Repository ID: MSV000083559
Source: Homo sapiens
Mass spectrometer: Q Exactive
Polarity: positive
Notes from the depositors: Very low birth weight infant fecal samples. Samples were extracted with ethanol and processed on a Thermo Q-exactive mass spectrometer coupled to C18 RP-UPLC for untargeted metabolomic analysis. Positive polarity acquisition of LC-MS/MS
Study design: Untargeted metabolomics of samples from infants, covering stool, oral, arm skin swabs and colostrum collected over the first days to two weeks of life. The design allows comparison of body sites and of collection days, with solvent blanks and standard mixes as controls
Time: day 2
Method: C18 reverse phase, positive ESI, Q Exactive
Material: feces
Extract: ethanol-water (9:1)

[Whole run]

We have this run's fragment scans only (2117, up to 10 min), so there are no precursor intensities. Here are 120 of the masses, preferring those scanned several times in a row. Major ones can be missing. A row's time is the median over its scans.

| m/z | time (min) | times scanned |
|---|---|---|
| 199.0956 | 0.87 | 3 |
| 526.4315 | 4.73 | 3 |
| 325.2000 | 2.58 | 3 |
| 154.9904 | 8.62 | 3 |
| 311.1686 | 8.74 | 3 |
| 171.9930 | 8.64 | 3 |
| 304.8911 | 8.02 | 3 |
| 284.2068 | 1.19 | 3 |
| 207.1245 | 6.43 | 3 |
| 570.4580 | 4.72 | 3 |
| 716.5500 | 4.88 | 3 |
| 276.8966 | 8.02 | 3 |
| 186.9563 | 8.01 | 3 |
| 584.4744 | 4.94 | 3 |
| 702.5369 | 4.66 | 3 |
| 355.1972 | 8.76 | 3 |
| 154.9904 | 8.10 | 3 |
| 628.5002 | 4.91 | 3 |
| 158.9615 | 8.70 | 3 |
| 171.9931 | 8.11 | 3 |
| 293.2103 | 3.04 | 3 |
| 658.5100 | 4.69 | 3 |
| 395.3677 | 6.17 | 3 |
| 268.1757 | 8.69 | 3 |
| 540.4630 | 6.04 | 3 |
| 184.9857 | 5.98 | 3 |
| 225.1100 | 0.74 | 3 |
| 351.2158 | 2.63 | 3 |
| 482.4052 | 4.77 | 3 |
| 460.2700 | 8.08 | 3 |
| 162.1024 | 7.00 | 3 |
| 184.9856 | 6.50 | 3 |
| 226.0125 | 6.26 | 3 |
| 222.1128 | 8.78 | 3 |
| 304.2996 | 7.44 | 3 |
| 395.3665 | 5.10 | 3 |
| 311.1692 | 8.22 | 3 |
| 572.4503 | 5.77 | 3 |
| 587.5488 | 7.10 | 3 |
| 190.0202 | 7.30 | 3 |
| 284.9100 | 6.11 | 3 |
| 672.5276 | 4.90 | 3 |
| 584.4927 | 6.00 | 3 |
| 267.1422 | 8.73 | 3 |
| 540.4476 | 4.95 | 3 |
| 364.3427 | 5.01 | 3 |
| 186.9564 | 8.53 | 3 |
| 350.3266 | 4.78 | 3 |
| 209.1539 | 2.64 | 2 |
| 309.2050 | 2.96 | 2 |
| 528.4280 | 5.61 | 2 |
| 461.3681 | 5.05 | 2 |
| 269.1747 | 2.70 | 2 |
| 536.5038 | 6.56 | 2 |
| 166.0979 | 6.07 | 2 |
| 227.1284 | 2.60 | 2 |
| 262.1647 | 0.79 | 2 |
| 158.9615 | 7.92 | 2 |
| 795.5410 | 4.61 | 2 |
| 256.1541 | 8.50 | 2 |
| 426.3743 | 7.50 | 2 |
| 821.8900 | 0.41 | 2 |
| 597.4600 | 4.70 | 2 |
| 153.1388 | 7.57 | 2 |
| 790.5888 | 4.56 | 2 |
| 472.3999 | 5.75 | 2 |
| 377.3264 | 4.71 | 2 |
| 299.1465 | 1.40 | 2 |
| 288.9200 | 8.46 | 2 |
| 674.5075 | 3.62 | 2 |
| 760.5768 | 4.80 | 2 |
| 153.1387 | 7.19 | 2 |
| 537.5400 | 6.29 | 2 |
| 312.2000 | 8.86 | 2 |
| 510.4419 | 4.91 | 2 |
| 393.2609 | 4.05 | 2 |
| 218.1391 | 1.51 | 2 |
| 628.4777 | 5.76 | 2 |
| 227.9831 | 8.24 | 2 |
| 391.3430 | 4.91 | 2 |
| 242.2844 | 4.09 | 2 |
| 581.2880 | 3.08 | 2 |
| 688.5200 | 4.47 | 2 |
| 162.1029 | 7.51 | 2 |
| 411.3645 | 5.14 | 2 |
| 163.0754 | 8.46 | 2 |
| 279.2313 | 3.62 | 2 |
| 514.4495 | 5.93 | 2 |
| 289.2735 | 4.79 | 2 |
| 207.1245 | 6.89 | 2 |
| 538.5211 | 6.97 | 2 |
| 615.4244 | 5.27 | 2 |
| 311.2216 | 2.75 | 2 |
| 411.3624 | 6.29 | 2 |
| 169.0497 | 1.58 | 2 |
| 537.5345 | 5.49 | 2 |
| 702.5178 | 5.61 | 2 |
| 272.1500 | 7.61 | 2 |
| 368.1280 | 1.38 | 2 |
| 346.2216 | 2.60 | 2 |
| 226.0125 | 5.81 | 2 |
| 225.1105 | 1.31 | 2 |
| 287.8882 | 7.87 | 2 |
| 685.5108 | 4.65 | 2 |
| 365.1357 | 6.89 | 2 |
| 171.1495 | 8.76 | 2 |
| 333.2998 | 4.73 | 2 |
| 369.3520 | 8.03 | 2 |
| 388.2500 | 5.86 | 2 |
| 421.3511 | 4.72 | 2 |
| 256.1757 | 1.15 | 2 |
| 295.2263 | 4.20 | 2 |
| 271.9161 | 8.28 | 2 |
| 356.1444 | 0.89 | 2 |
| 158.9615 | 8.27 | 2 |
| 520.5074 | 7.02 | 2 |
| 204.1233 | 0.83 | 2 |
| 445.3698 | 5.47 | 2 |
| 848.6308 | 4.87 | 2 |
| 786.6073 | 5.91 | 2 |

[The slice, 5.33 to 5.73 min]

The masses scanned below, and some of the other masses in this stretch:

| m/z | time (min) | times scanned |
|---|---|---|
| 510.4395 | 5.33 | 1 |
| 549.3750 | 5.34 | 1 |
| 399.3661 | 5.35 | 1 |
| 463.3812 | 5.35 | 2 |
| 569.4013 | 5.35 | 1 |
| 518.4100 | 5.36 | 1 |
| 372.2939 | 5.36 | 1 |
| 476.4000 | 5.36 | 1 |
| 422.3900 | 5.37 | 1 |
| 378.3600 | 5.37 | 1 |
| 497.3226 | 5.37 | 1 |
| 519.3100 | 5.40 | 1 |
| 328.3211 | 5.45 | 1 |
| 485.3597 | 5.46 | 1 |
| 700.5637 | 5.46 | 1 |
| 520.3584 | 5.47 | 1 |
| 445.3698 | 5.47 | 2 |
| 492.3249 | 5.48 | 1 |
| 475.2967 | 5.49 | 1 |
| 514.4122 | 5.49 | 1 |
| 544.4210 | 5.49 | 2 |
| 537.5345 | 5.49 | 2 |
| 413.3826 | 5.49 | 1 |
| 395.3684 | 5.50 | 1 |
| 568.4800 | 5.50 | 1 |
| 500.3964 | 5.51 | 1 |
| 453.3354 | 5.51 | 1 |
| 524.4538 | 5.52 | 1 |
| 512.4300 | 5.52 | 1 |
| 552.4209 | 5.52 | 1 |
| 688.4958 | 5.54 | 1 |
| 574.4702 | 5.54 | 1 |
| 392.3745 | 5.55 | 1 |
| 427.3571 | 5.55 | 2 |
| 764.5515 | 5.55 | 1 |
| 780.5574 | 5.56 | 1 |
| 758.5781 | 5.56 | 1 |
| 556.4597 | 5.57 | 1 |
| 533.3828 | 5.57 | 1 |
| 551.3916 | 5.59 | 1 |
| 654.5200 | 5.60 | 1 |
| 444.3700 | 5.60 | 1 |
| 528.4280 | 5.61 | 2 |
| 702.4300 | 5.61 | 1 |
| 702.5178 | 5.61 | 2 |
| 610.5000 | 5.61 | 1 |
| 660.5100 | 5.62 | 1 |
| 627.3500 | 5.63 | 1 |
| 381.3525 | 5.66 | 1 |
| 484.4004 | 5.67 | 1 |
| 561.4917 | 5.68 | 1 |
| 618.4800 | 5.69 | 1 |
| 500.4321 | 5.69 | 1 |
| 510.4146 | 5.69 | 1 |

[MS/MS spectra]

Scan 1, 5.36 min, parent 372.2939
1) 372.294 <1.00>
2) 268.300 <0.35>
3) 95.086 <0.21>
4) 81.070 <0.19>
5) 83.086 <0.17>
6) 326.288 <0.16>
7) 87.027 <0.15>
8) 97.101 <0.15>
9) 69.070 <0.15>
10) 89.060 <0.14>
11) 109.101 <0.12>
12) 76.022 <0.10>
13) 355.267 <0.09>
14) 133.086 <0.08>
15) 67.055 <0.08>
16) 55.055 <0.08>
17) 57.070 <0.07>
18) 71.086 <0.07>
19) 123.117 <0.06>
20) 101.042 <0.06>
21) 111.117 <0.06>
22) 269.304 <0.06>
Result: Likely formula C21H41NO2S ([M+H]+, ion C21H42NO2S+). (p = 0.91). Likely class: Carboxylic acids and derivatives.
Possible structures for C21H41NO2S [M+H]+ (probability): 20% CCCCCCCCCCCCCCCCCC1NC(C(=O)O)CS1 (in silico); 80% none of these
Peak assignments: 55.055: C4H7+; 57.070: C4H9+; 67.055: C5H7+; 69.070: C5H9+; 71.086: C5H11+; 76.022: C2H6NS+; 81.070: C6H9+; 83.086: C6H11+; 87.027: C4H7S+; 95.086: C7H11+; 97.101: C7H13+; 101.042: C5H9S+; 109.101: C8H13+; 111.117: C8H15+; 123.117: C9H15+; 268.300: C18H38N+; 326.288: C20H40NS+ (CH2O2 lost); 355.267: C21H39O2S+ (NH3 lost); 372.294: precursor

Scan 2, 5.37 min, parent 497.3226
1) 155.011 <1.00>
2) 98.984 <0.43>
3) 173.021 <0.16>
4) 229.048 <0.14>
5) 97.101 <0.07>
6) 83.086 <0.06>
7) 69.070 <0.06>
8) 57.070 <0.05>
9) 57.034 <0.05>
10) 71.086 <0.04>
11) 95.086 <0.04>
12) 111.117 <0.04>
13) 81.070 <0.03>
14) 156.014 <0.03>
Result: [M+H]+ of LPG O-18:1, C24H49O8P. (p = 0.95).
Peak assignments: 57.034: C3H5O+; 57.070: C4H9+; 69.070: C5H9+; 71.086: C5H11+; 83.086: C6H11+; 95.086: C7H11+; 97.101: C7H13+; 98.984: H4O4P+; 155.011: C3H8O5P+; 173.021: C3H10O6P+; 229.048: C6H14O7P+

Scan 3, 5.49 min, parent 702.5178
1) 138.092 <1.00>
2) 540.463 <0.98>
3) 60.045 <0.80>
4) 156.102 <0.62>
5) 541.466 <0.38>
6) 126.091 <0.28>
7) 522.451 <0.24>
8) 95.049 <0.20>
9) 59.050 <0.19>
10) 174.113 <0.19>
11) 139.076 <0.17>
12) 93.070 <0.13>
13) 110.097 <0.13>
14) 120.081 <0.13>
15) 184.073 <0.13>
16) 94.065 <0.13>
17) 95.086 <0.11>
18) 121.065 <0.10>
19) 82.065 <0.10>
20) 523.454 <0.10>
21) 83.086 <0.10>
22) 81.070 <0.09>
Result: Ranked ion formulas (unconfirmed): C38H72NO10+, score 0.20. Mass differences fit C6H10O5 to 540.463, C6H12O6 to 522.451. Fragments with one fitting formula: 120.081 C8H10N+, 110.097 C7H12N+, 95.086 C7H11+, 94.065 C6H8N+, 93.070 C7H9+, 83.086 C6H11+, 82.065 C5H8N+, 81.070 C6H9+, 60.045 C2H6NO+, 59.050 C3H7O+.

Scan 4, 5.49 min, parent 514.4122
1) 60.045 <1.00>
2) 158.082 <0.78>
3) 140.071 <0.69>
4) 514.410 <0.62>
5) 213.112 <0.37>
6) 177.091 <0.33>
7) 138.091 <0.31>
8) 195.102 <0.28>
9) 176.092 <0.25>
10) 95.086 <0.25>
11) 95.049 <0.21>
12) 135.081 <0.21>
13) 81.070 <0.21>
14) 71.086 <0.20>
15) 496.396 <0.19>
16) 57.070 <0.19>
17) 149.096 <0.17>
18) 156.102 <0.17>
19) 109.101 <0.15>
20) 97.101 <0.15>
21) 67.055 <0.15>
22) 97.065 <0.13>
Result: Tentative composition C29H56NO6+. This scan alone may not settle the call. (p = 0.88).
Peak assignments: 57.070: C4H9+; 67.055: C5H7+; 71.086: C5H11+; 81.070: C6H9+; 95.049: C6H7O+; 95.086: C7H11+; 97.065: C6H9O+; 97.101: C7H13+; 109.101: C8H13+; 135.081: C9H11O+; 149.096: C10H13O+; 156.102: C8H14NO2+; 158.082: C7H12NO3+; 176.092: C7H14NO4+; 177.091: C11H13O2+; 195.102: C11H15O3+; 213.112: C11H17O4+; 514.410: precursor

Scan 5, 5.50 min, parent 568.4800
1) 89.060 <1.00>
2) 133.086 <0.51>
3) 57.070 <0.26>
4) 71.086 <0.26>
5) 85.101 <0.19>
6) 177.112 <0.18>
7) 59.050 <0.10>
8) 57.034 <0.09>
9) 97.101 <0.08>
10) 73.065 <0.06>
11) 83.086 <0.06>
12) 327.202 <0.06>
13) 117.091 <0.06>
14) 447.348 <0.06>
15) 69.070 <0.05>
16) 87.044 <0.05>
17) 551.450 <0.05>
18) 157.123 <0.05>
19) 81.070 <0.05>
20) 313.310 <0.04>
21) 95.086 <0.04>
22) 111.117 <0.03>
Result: [M+NH4]+ of C30H62O8; a weak lead is CCCCCCCCCCCCCCCCOCCOCCOCCOCCOCCOCCOCCO or something close to it. (p = 0.64). Likely class: Organooxygen compounds.
Peak assignments: 57.034: C3H5O+; 57.070: C4H9+; 59.050: C3H7O+; 69.070: C5H9+; 71.086: C5H11+; 73.065: C4H9O+; 81.070: C6H9+; 83.086: C6H11+; 85.101: C6H13+; 87.044: C4H7O2+; 97.101: C7H13+; 117.091: C6H13O2+; 157.123: C9H17O2+; 327.202: C14H31O8+; 551.450: C30H63O8+ (NH3 lost)

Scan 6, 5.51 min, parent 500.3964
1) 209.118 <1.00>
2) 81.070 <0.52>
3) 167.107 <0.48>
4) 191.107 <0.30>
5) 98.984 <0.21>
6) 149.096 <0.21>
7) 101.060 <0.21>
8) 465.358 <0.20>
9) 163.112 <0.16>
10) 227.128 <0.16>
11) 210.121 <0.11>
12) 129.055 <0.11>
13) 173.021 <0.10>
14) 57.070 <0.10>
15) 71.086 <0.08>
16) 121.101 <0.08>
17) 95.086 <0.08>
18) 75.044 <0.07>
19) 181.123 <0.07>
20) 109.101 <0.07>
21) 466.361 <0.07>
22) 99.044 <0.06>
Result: Likely formula C28H50O6 ([M+NH4]+, ion C28H54NO6+). This scan alone may not settle the call. (p = 0.80).
Peak assignments: 57.070: C4H9+; 71.086: C5H11+; 75.044: C3H7O2+; 81.070: C6H9+; 95.086: C7H11+; 99.044: C5H7O2+; 101.060: C5H9O2+; 109.101: C8H13+; 121.101: C9H13+; 129.055: C6H9O3+; 149.096: C10H13O+; 163.112: C11H15O+; 167.107: C10H15O2+; 181.123: C11H17O2+; 191.107: C12H15O2+; 209.118: C12H17O3+; 227.128: C12H19O4+; 465.358: C28H49O5+ (H2O + NH3 lost)

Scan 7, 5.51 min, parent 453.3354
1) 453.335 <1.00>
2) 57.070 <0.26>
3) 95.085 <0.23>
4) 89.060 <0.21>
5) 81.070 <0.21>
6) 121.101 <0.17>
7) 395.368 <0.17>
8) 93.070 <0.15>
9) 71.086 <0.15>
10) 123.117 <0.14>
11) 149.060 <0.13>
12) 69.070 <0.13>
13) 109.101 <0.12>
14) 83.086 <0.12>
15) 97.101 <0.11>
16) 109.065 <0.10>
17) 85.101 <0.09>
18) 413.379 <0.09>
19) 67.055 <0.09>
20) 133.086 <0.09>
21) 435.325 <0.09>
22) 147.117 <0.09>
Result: The ion is C30H45O3+. This scan alone may not settle the call. (p = 0.97).
Peak assignments: 57.070: C4H9+; 67.055: C5H7+; 69.070: C5H9+; 71.086: C5H11+; 81.070: C6H9+; 83.086: C6H11+; 85.101: C6H13+; 93.070: C7H9+; 95.085: C7H11+; 97.101: C7H13+; 109.065: C7H9O+; 109.101: C8H13+; 121.101: C9H13+; 123.117: C9H15+; 147.117: C11H15+; 149.060: C9H9O2+; 435.325: C30H43O2+ (H2O lost); 453.335: precursor

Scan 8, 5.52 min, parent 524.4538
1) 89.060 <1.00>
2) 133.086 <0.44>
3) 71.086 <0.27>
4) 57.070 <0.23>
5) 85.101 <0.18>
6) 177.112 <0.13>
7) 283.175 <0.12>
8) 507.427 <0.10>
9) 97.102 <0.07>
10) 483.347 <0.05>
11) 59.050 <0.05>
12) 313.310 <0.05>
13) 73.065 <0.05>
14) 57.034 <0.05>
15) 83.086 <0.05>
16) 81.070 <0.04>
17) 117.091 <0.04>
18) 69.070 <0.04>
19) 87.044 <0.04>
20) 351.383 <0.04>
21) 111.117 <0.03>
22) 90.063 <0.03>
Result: [M+NH4]+ of C28H58O7; a weak lead is CCCCCCCCCCCCCCCCOCCOCCOCCOCCOCCOCCO or something close to it. (p = 0.64). Likely class: Organooxygen compounds.
Peak assignments: 57.034: C3H5O+; 57.070: C4H9+; 59.050: C3H7O+; 71.086: C5H11+; 73.065: C4H9O+; 83.086: C6H11+; 85.101: C6H13+; 97.102: C7H13+; 283.175: C12H27O7+; 507.427: C28H59O7+ (NH3 lost)

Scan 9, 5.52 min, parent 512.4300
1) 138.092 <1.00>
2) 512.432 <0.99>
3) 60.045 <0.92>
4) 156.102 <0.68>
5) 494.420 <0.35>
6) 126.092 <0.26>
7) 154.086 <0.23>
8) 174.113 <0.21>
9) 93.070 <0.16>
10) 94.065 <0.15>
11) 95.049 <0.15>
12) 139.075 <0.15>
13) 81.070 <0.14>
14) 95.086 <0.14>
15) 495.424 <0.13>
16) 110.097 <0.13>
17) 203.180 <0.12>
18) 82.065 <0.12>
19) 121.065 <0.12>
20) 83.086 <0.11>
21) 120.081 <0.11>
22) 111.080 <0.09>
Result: Tentative composition C30H58NO5+. This scan alone may not settle the call. (p = 0.63).
Peak assignments: 81.070: C6H9+; 83.086: C6H11+; 93.070: C7H9+; 95.049: C6H7O+; 95.086: C7H11+; 111.080: C7H11O+; 121.065: C8H9O+; 139.075: C8H11O2+; 154.086: C8H12NO2+; 156.102: C8H14NO2+; 174.113: C8H16NO3+; 203.180: C15H23+; 494.420: C30H56NO4+ (H2O lost); 512.432: precursor

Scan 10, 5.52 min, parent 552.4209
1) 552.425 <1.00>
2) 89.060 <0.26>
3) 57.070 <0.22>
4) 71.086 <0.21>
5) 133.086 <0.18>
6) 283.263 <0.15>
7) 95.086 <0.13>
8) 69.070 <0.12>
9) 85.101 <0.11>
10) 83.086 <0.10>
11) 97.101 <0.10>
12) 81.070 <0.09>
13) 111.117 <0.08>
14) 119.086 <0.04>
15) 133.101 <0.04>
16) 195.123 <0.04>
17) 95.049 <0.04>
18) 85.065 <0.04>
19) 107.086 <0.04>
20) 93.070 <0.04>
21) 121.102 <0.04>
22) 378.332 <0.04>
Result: Fragments with one fitting formula: 133.101 C10H13+, 121.102 C9H13+, 119.086 C9H11+, 111.117 C8H15+, 107.086 C8H11+, 97.101 C7H13+, 95.086 C7H11+, 93.070 C7H9+, 89.060 C4H9O2+, 85.101 C6H13+, 83.086 C6H11+, 81.070 C6H9+, 71.086 C5H11+, 69.070 C5H9+, 57.070 C4H9+. Commonly read as 89.060 (polyethylene glycol unit), though other structures fit.

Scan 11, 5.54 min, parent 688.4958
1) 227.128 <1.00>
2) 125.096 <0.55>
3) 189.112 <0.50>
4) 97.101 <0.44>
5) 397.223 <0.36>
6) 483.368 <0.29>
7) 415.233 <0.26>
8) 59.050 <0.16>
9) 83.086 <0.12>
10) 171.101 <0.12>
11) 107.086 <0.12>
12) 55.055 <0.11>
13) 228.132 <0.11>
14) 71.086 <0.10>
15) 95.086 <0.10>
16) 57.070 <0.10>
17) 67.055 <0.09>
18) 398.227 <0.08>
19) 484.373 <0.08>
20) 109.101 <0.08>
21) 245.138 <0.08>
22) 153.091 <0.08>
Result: Tentative composition C37H70NO10+.
Peak assignments: 55.055: C4H7+; 57.070: C4H9+; 59.050: C3H7O+; 67.055: C5H7+; 71.086: C5H11+; 83.086: C6H11+; 95.086: C7H11+; 97.101: C7H13+; 107.086: C8H11+; 109.101: C8H13+; 125.096: C8H13O+; 153.091: C9H13O2+; 171.101: C9H15O3+; 189.112: C9H17O4+; 227.128: C12H19O4+; 245.138: C12H21O5+; 415.233: C21H35O8+; 483.368: C28H51O6+

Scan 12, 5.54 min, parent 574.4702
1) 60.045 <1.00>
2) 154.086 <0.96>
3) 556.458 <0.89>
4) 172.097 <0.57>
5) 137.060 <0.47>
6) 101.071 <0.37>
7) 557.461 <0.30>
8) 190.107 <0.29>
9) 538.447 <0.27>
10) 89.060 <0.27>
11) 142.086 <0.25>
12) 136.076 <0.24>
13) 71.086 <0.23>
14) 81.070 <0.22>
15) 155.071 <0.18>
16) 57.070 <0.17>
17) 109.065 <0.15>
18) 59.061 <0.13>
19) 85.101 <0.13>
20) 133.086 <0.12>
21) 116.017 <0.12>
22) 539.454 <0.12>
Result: Ranked ion formulas (unconfirmed): C32H64NO7+, score 0.83. Top candidate: [M+H]+ of C32H63NO7. Under C32H64NO7+: fragments: 556.458 C32H62NO6+, 538.447 C32H60NO5+, 190.107 C8H16NO4+, 172.097 C8H14NO3+, 155.071 C8H11O3+, 154.086 C8H12NO2+, 142.086 C7H12NO2+, 137.060 C8H9O2+, 136.076 C8H10NO+, 109.065 C7H9O+, 85.101 C6H13+, 81.070 C6H9+, 71.086 C5H11+, 60.045 C2H6NO+, 57.070 C4H9+. Mass differences fit H2O to 556.458.

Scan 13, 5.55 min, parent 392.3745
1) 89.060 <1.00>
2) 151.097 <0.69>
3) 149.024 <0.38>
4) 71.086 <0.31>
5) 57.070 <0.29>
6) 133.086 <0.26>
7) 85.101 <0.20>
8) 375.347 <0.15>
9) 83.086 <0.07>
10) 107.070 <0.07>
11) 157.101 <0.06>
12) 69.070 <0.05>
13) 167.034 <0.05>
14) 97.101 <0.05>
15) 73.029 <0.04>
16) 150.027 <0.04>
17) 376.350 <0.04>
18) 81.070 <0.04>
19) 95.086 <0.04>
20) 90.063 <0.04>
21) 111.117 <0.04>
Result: [M+NH4]+ of C22H46O4; a weak lead is 2-[2-(2-hexadecoxyethoxy)ethoxy]ethanol, CCCCCCCCCCCCCCCCOCCOCCOCCO or something close to it. (p = 0.51).
Peak assignments: 57.070: C4H9+; 69.070: C5H9+; 71.086: C5H11+; 73.029: C3H5O2+; 83.086: C6H11+; 85.101: C6H13+; 97.101: C7H13+; 107.070: C4H11O3+; 151.097: C6H15O4+; 375.347: C22H47O4+ (NH3 lost)

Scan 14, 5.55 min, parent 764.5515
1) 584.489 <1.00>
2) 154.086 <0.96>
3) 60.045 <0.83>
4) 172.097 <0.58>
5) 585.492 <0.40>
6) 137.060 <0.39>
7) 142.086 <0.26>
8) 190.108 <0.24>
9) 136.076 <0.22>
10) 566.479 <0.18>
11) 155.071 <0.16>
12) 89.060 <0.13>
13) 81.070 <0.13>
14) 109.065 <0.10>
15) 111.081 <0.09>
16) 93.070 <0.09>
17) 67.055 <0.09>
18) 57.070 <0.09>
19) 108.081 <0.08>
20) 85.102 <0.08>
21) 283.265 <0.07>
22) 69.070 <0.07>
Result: Mass differences fit C6H12O6 to 584.489. Fragments with one fitting formula: 108.081 C7H10N+, 93.070 C7H9+, 89.060 C4H9O2+, 85.102 C6H13+, 81.070 C6H9+, 69.070 C5H9+, 67.055 C5H7+, 60.045 C2H6NO+, 57.070 C4H9+.

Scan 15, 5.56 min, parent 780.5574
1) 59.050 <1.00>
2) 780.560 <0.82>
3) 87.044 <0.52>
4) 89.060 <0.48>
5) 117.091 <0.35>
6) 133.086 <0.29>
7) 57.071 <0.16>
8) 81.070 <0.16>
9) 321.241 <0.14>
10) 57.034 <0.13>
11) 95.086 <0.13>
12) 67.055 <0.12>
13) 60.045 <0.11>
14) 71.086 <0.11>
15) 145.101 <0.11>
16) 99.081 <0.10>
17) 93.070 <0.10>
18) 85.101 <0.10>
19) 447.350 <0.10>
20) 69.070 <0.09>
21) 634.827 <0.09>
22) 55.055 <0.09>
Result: Fragments with one fitting formula: 145.101 C11H13+, 95.086 C7H11+, 93.070 C7H9+, 89.060 C4H9O2+, 87.044 C4H7O2+, 85.101 C6H13+, 81.070 C6H9+, 71.086 C5H11+, 69.070 C5H9+, 67.055 C5H7+, 60.045 C2H6NO+, 59.050 C3H7O+, 57.071 C4H9+, 57.034 C3H5O+, 55.055 C4H7+. Commonly read as 89.060 (polyethylene glycol unit), though other structures fit.

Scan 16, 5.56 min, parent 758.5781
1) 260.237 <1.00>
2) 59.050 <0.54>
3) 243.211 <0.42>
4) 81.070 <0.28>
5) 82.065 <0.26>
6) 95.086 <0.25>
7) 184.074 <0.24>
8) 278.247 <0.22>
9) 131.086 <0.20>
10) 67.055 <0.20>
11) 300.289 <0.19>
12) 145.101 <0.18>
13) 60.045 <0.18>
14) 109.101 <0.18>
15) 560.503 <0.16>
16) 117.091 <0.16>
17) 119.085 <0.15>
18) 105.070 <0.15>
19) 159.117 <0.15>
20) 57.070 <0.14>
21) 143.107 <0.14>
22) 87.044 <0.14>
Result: Ranked ion formulas (unconfirmed): C42H80NO10+, score 0.37. Fragments with one fitting formula: 159.117 C12H15+, 145.101 C11H13+, 131.086 C10H11+, 119.085 C9H11+, 109.101 C8H13+, 105.070 C8H9+, 95.086 C7H11+, 87.044 C4H7O2+, 82.065 C5H8N+, 81.070 C6H9+, 67.055 C5H7+, 60.045 C2H6NO+, 59.050 C3H7O+, 57.070 C4H9+.

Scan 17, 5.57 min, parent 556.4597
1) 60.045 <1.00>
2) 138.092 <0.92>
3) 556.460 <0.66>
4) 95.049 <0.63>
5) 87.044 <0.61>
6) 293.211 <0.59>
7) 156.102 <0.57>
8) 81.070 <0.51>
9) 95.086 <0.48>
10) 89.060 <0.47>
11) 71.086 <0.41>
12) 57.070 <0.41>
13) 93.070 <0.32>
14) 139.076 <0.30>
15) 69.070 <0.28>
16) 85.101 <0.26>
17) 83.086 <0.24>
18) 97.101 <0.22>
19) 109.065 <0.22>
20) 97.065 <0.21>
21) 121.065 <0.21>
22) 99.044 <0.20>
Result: Tentative composition C32H62NO6+. This scan alone may not settle the call. (p = 0.80).
Peak assignments: 57.070: C4H9+; 69.070: C5H9+; 71.086: C5H11+; 81.070: C6H9+; 83.086: C6H11+; 85.101: C6H13+; 87.044: C4H7O2+; 93.070: C7H9+; 95.049: C6H7O+; 95.086: C7H11+; 97.065: C6H9O+; 97.101: C7H13+; 99.044: C5H7O2+; 109.065: C7H9O+; 121.065: C8H9O+; 139.076: C8H11O2+; 156.102: C8H14NO2+; 293.211: C18H29O3+; 556.460: precursor

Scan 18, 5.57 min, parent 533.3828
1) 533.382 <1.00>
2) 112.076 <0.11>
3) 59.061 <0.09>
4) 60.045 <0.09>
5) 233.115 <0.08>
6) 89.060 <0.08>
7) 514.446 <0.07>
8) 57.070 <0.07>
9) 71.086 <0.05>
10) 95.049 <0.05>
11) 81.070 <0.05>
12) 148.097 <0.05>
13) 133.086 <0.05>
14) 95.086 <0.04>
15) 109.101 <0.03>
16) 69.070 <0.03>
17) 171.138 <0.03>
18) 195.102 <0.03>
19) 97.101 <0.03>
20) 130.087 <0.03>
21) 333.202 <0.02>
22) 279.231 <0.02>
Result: Likely formula C30H54O6 ([M+Na]+, ion C30H54NaO6+). This scan alone may not settle the call. (p = 0.84).
Peak assignments: 57.070: C4H9+; 69.070: C5H9+; 71.086: C5H11+; 81.070: C6H9+; 95.049: C6H7O+; 95.086: C7H11+; 97.101: C7H13+; 109.101: C8H13+; 171.138: C10H19O2+; 195.102: C11H15O3+; 233.115: C12H18NaO3+; 333.202: C18H30NaO4+; 533.382: precursor

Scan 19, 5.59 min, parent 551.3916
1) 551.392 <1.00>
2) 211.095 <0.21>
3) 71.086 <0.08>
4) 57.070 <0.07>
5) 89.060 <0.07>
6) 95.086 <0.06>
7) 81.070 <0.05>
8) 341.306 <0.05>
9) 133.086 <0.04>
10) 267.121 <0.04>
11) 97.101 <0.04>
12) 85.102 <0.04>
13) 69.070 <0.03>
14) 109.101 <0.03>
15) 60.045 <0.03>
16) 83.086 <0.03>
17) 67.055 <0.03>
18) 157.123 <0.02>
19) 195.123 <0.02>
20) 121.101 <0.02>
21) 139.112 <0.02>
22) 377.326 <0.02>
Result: Elutes with scan 8, and the two masses fit one molecule, C28H58O7, as [M+NH4]+ there and [M+2Na-H]+ here. From this scan alone: Tentative composition C30H56NaO7+.
Peak assignments: 57.070: C4H9+; 67.055: C5H7+; 69.070: C5H9+; 71.086: C5H11+; 81.070: C6H9+; 83.086: C6H11+; 85.102: C6H13+; 95.086: C7H11+; 97.101: C7H13+; 109.101: C8H13+; 121.101: C9H13+; 139.112: C9H15O+; 157.123: C9H17O2+; 195.123: C8H19O5+; 211.095: C9H16NaO4+; 341.306: C21H41O3+; 377.326: C21H45O5+; 551.392: precursor

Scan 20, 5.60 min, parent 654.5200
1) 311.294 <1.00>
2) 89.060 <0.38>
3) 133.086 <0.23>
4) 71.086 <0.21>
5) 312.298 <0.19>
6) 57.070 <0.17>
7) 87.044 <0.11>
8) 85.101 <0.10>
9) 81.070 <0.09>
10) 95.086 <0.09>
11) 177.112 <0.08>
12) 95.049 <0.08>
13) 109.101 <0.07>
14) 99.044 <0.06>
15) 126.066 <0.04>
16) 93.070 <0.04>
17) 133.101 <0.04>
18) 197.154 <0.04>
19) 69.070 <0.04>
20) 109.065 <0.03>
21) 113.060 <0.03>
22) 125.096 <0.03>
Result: [M+NH4]+ of C34H68O10; a weak lead is CCCCCCCCCCCCCCCCCC(=O)OCCOCCOCCOCCOCCOCCOCCOCCO or something close to it. (p = 0.51). Likely class: Fatty Acyls.
Possible structures for C34H68O10 [M+NH4]+ (probability): 32% CCCCCCCCCCCCCCCCCC(=O)OCCOCCOCCOCCOCCOCCOCCOCCO; 68% none of these
Peak assignments: 57.070: C4H9+; 71.086: C5H11+; 81.070: C6H9+; 85.101: C6H13+; 87.044: C4H7O2+; 93.070: C7H9+; 95.049: C6H7O+; 95.086: C7H11+; 99.044: C5H7O2+; 109.101: C8H13+; 133.101: C10H13+; 311.294: C20H39O2+

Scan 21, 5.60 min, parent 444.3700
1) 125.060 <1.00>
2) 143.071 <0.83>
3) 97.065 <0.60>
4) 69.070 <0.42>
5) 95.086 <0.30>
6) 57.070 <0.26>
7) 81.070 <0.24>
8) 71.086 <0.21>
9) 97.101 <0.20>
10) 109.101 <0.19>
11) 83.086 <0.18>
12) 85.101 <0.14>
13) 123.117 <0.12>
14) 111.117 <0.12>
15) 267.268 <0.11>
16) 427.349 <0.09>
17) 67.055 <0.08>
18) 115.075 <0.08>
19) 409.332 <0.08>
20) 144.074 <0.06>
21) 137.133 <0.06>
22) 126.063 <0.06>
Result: Likely formula C25H46O5 ([M+NH4]+, ion C25H50NO5+). (p = 0.97).
Peak assignments: 57.070: C4H9+; 67.055: C5H7+; 69.070: C5H9+; 71.086: C5H11+; 81.070: C6H9+; 83.086: C6H11+; 85.101: C6H13+; 95.086: C7H11+; 97.065: C6H9O+; 97.101: C7H13+; 109.101: C8H13+; 111.117: C8H15+; 115.075: C6H11O2+; 123.117: C9H15+; 125.060: C7H9O2+; 137.133: C10H17+; 143.071: C7H11O3+; 267.268: C18H35O+; 409.332: C25H45O4+ (H2O + NH3 lost)

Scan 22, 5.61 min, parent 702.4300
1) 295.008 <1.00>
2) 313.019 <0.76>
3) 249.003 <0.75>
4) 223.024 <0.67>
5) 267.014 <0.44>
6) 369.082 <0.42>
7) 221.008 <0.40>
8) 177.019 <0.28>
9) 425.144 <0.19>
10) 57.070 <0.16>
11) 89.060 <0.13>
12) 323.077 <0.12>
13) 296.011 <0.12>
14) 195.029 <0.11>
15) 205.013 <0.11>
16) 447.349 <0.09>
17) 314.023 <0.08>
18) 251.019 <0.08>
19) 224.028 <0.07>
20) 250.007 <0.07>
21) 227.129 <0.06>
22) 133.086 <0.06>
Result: Fragments with one fitting formula: 89.060 C4H9O2+, 57.070 C4H9+.

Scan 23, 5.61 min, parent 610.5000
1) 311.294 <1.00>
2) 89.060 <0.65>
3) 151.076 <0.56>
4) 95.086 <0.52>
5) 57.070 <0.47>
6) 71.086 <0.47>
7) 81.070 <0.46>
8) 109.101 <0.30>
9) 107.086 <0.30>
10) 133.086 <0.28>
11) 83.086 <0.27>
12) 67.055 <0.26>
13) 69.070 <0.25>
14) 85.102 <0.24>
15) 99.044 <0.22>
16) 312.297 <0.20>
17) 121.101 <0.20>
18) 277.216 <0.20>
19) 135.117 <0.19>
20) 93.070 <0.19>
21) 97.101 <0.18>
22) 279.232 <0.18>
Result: Likely formula C36H64O6 ([M+NH4]+, ion C36H68NO6+). This scan alone may not settle the call. (p = 0.81).
Peak assignments: 57.070: C4H9+; 67.055: C5H7+; 69.070: C5H9+; 71.086: C5H11+; 81.070: C6H9+; 83.086: C6H11+; 85.102: C6H13+; 93.070: C7H9+; 95.086: C7H11+; 97.101: C7H13+; 99.044: C5H7O2+; 107.086: C8H11+; 109.101: C8H13+; 121.101: C9H13+; 135.117: C10H15+; 151.076: C9H11O2+; 277.216: C18H29O2+; 279.232: C18H31O2+; 311.294: C20H39O2+

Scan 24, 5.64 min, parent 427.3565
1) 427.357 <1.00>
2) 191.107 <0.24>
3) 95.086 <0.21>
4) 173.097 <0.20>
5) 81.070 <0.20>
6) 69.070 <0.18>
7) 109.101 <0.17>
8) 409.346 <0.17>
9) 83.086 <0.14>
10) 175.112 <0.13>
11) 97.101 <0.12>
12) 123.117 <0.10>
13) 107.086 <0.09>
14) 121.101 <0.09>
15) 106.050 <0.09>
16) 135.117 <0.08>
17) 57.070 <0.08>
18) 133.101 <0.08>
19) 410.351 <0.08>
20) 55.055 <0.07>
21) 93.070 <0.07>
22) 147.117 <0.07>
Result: The ion is C29H47O2+. (p = 0.98). Likely class: Steroids and steroid derivatives.
Possible structures for C29H46O2 [M+H]+ (probability): 7% CCC(CCC(C)C1CCC2(C)C1CCC1C2CC(=O)C2=CC(=O)CCC21C)C(C)C; 6% CCC(CCC(C)C1CCC2C3=CC(=O)C4CC(=O)CCC4(C)C3CCC21C)C(C)C (in silico); 87% none of these
Peak assignments: 55.055: C4H7+; 57.070: C4H9+; 69.070: C5H9+; 81.070: C6H9+; 83.086: C6H11+; 93.070: C7H9+; 95.086: C7H11+; 97.101: C7H13+; 107.086: C8H11+; 109.101: C8H13+; 121.101: C9H13+; 123.117: C9H15+; 133.101: C10H13+; 135.117: C10H15+; 147.117: C11H15+; 173.097: C12H13O+; 175.112: C12H15O+; 191.107: C12H15O2+; 409.346: C29H45O+ (H2O lost); 427.357: precursor

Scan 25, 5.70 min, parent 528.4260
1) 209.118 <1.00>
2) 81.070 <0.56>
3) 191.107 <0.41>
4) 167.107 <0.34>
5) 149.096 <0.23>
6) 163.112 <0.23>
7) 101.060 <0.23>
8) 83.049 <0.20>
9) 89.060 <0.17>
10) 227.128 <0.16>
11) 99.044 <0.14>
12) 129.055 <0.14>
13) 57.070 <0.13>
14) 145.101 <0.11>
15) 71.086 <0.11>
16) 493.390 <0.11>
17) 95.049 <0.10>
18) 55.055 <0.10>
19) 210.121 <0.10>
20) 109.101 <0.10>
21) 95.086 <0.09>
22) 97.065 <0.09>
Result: Comes out with scan 18, and the two masses fit one molecule, C30H54O6, as [M+Na]+ there and [M+NH4]+ here. So this ion is probably C30H58NO6+.
Peak assignments: 55.055: C4H7+; 57.070: C4H9+; 71.086: C5H11+; 81.070: C6H9+; 83.049: C5H7O+; 95.049: C6H7O+; 95.086: C7H11+; 97.065: C6H9O+; 99.044: C5H7O2+; 101.060: C5H9O2+; 109.101: C8H13+; 129.055: C6H9O3+; 145.101: C11H13+; 149.096: C10H13O+; 163.112: C11H15O+; 167.107: C10H15O2+; 191.107: C12H15O2+; 209.118: C12H17O3+; 227.128: C12H19O4+; 493.390: C30H53O5+ (H2O + NH3 lost)

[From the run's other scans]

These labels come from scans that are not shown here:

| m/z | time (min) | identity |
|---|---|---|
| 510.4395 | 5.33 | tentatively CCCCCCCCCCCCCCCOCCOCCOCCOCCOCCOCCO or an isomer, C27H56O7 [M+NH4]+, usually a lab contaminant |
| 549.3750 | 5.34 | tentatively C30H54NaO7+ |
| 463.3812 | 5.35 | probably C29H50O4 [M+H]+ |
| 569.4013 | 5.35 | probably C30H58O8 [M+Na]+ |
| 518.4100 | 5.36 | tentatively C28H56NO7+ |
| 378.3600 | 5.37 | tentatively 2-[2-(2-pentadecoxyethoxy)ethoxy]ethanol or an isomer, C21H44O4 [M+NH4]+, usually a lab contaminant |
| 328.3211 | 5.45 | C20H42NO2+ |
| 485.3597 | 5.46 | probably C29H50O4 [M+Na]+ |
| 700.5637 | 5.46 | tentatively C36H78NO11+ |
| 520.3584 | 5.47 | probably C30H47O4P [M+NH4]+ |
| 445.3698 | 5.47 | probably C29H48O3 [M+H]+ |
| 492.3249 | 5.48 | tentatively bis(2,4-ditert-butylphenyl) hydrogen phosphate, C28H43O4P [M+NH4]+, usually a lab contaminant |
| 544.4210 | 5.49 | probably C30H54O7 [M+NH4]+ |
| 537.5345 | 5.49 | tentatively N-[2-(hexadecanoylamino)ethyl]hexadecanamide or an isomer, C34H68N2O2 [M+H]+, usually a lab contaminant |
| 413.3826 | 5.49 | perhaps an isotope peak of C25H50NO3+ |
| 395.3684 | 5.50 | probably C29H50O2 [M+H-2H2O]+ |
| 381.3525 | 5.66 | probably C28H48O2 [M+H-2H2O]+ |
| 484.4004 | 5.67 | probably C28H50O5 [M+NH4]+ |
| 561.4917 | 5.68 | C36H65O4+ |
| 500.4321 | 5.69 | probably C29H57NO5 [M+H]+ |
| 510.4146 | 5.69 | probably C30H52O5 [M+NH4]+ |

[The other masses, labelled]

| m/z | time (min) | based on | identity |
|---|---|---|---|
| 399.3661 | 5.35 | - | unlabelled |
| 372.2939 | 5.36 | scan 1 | probably C21H41NO2S [M+H]+ |
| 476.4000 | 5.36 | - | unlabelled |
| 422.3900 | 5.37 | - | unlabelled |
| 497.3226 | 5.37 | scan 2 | LPG O-18:1, C24H49O8P [M+H]+ |
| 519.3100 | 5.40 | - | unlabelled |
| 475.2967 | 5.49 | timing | probably [M+H]+ of the molecule that gives 492.3249 (C28H43O4P), usually a lab contaminant |
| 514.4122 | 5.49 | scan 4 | tentatively C29H56NO6+ |
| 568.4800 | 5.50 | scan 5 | tentatively CCCCCCCCCCCCCCCCOCCOCCOCCOCCOCCOCCOCCO or an isomer, C30H62O8 [M+NH4]+, usually a lab contaminant |
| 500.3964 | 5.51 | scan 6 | probably C28H50O6 [M+NH4]+ |
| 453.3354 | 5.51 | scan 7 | probably C30H45O3+ |
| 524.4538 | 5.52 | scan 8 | tentatively CCCCCCCCCCCCCCCCOCCOCCOCCOCCOCCOCCO or an isomer, C28H58O7 [M+NH4]+, usually a lab contaminant |
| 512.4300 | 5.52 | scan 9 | tentatively C30H58NO5+ |
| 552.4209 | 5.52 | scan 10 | unlabelled |
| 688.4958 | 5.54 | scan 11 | tentatively C37H70NO10+ |
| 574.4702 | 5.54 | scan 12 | unlabelled |
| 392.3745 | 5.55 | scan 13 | tentatively 2-[2-(2-hexadecoxyethoxy)ethoxy]ethanol or an isomer, C22H46O4 [M+NH4]+, usually a lab contaminant |
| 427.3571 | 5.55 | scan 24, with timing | probably [M+H-H2O]+ of the molecule that gives 445.3698 (C29H48O3) |
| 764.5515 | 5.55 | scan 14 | unlabelled |
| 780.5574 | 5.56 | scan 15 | unlabelled |
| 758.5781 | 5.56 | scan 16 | unlabelled |
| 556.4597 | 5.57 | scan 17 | tentatively C32H62NO6+ |
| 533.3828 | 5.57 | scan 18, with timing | probably [M+Na]+ of the molecule that gives 528.4280 (C30H54O6) |
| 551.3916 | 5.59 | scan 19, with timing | tentatively C30H56NaO7+, though it may just be [M+2Na-H]+ of the molecule that gives 524.4538 (tentatively CCCCCCCCCCCCCCCCOCCOCCOCCOCCOCCOCCO or an isomer), usually a lab contaminant |
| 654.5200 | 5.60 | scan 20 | tentatively CCCCCCCCCCCCCCCCCC(=O)OCCOCCOCCOCCOCCOCCOCCOCCO or an isomer, C34H68O10 [M+NH4]+, usually a lab contaminant |
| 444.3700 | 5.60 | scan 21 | probably C25H46O5 [M+NH4]+ |
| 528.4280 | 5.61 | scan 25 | probably C30H54O6 [M+NH4]+ |
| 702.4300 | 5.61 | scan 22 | unlabelled |
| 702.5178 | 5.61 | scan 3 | unlabelled |
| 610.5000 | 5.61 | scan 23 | probably C36H64O6 [M+NH4]+ |
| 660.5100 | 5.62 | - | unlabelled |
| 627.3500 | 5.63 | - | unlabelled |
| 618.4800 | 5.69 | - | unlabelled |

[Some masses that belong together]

- At 5.47 min, 2 masses probably come from one molecule, C29H48O3: 445.3698 [M+H]+ and 427.3571 [M+H-H2O]+.
- At 5.48 min, 2 masses probably come from one molecule, tentatively bis(2,4-ditert-butylphenyl) hydrogen phosphate (C28H43O4P), usually a lab contaminant: 492.3249 [M+NH4]+ and 475.2967 [M+H]+.
- At 5.61 min, 2 masses probably come from one molecule, C30H54O6: 528.4280 [M+NH4]+ and 533.3828 [M+Na]+.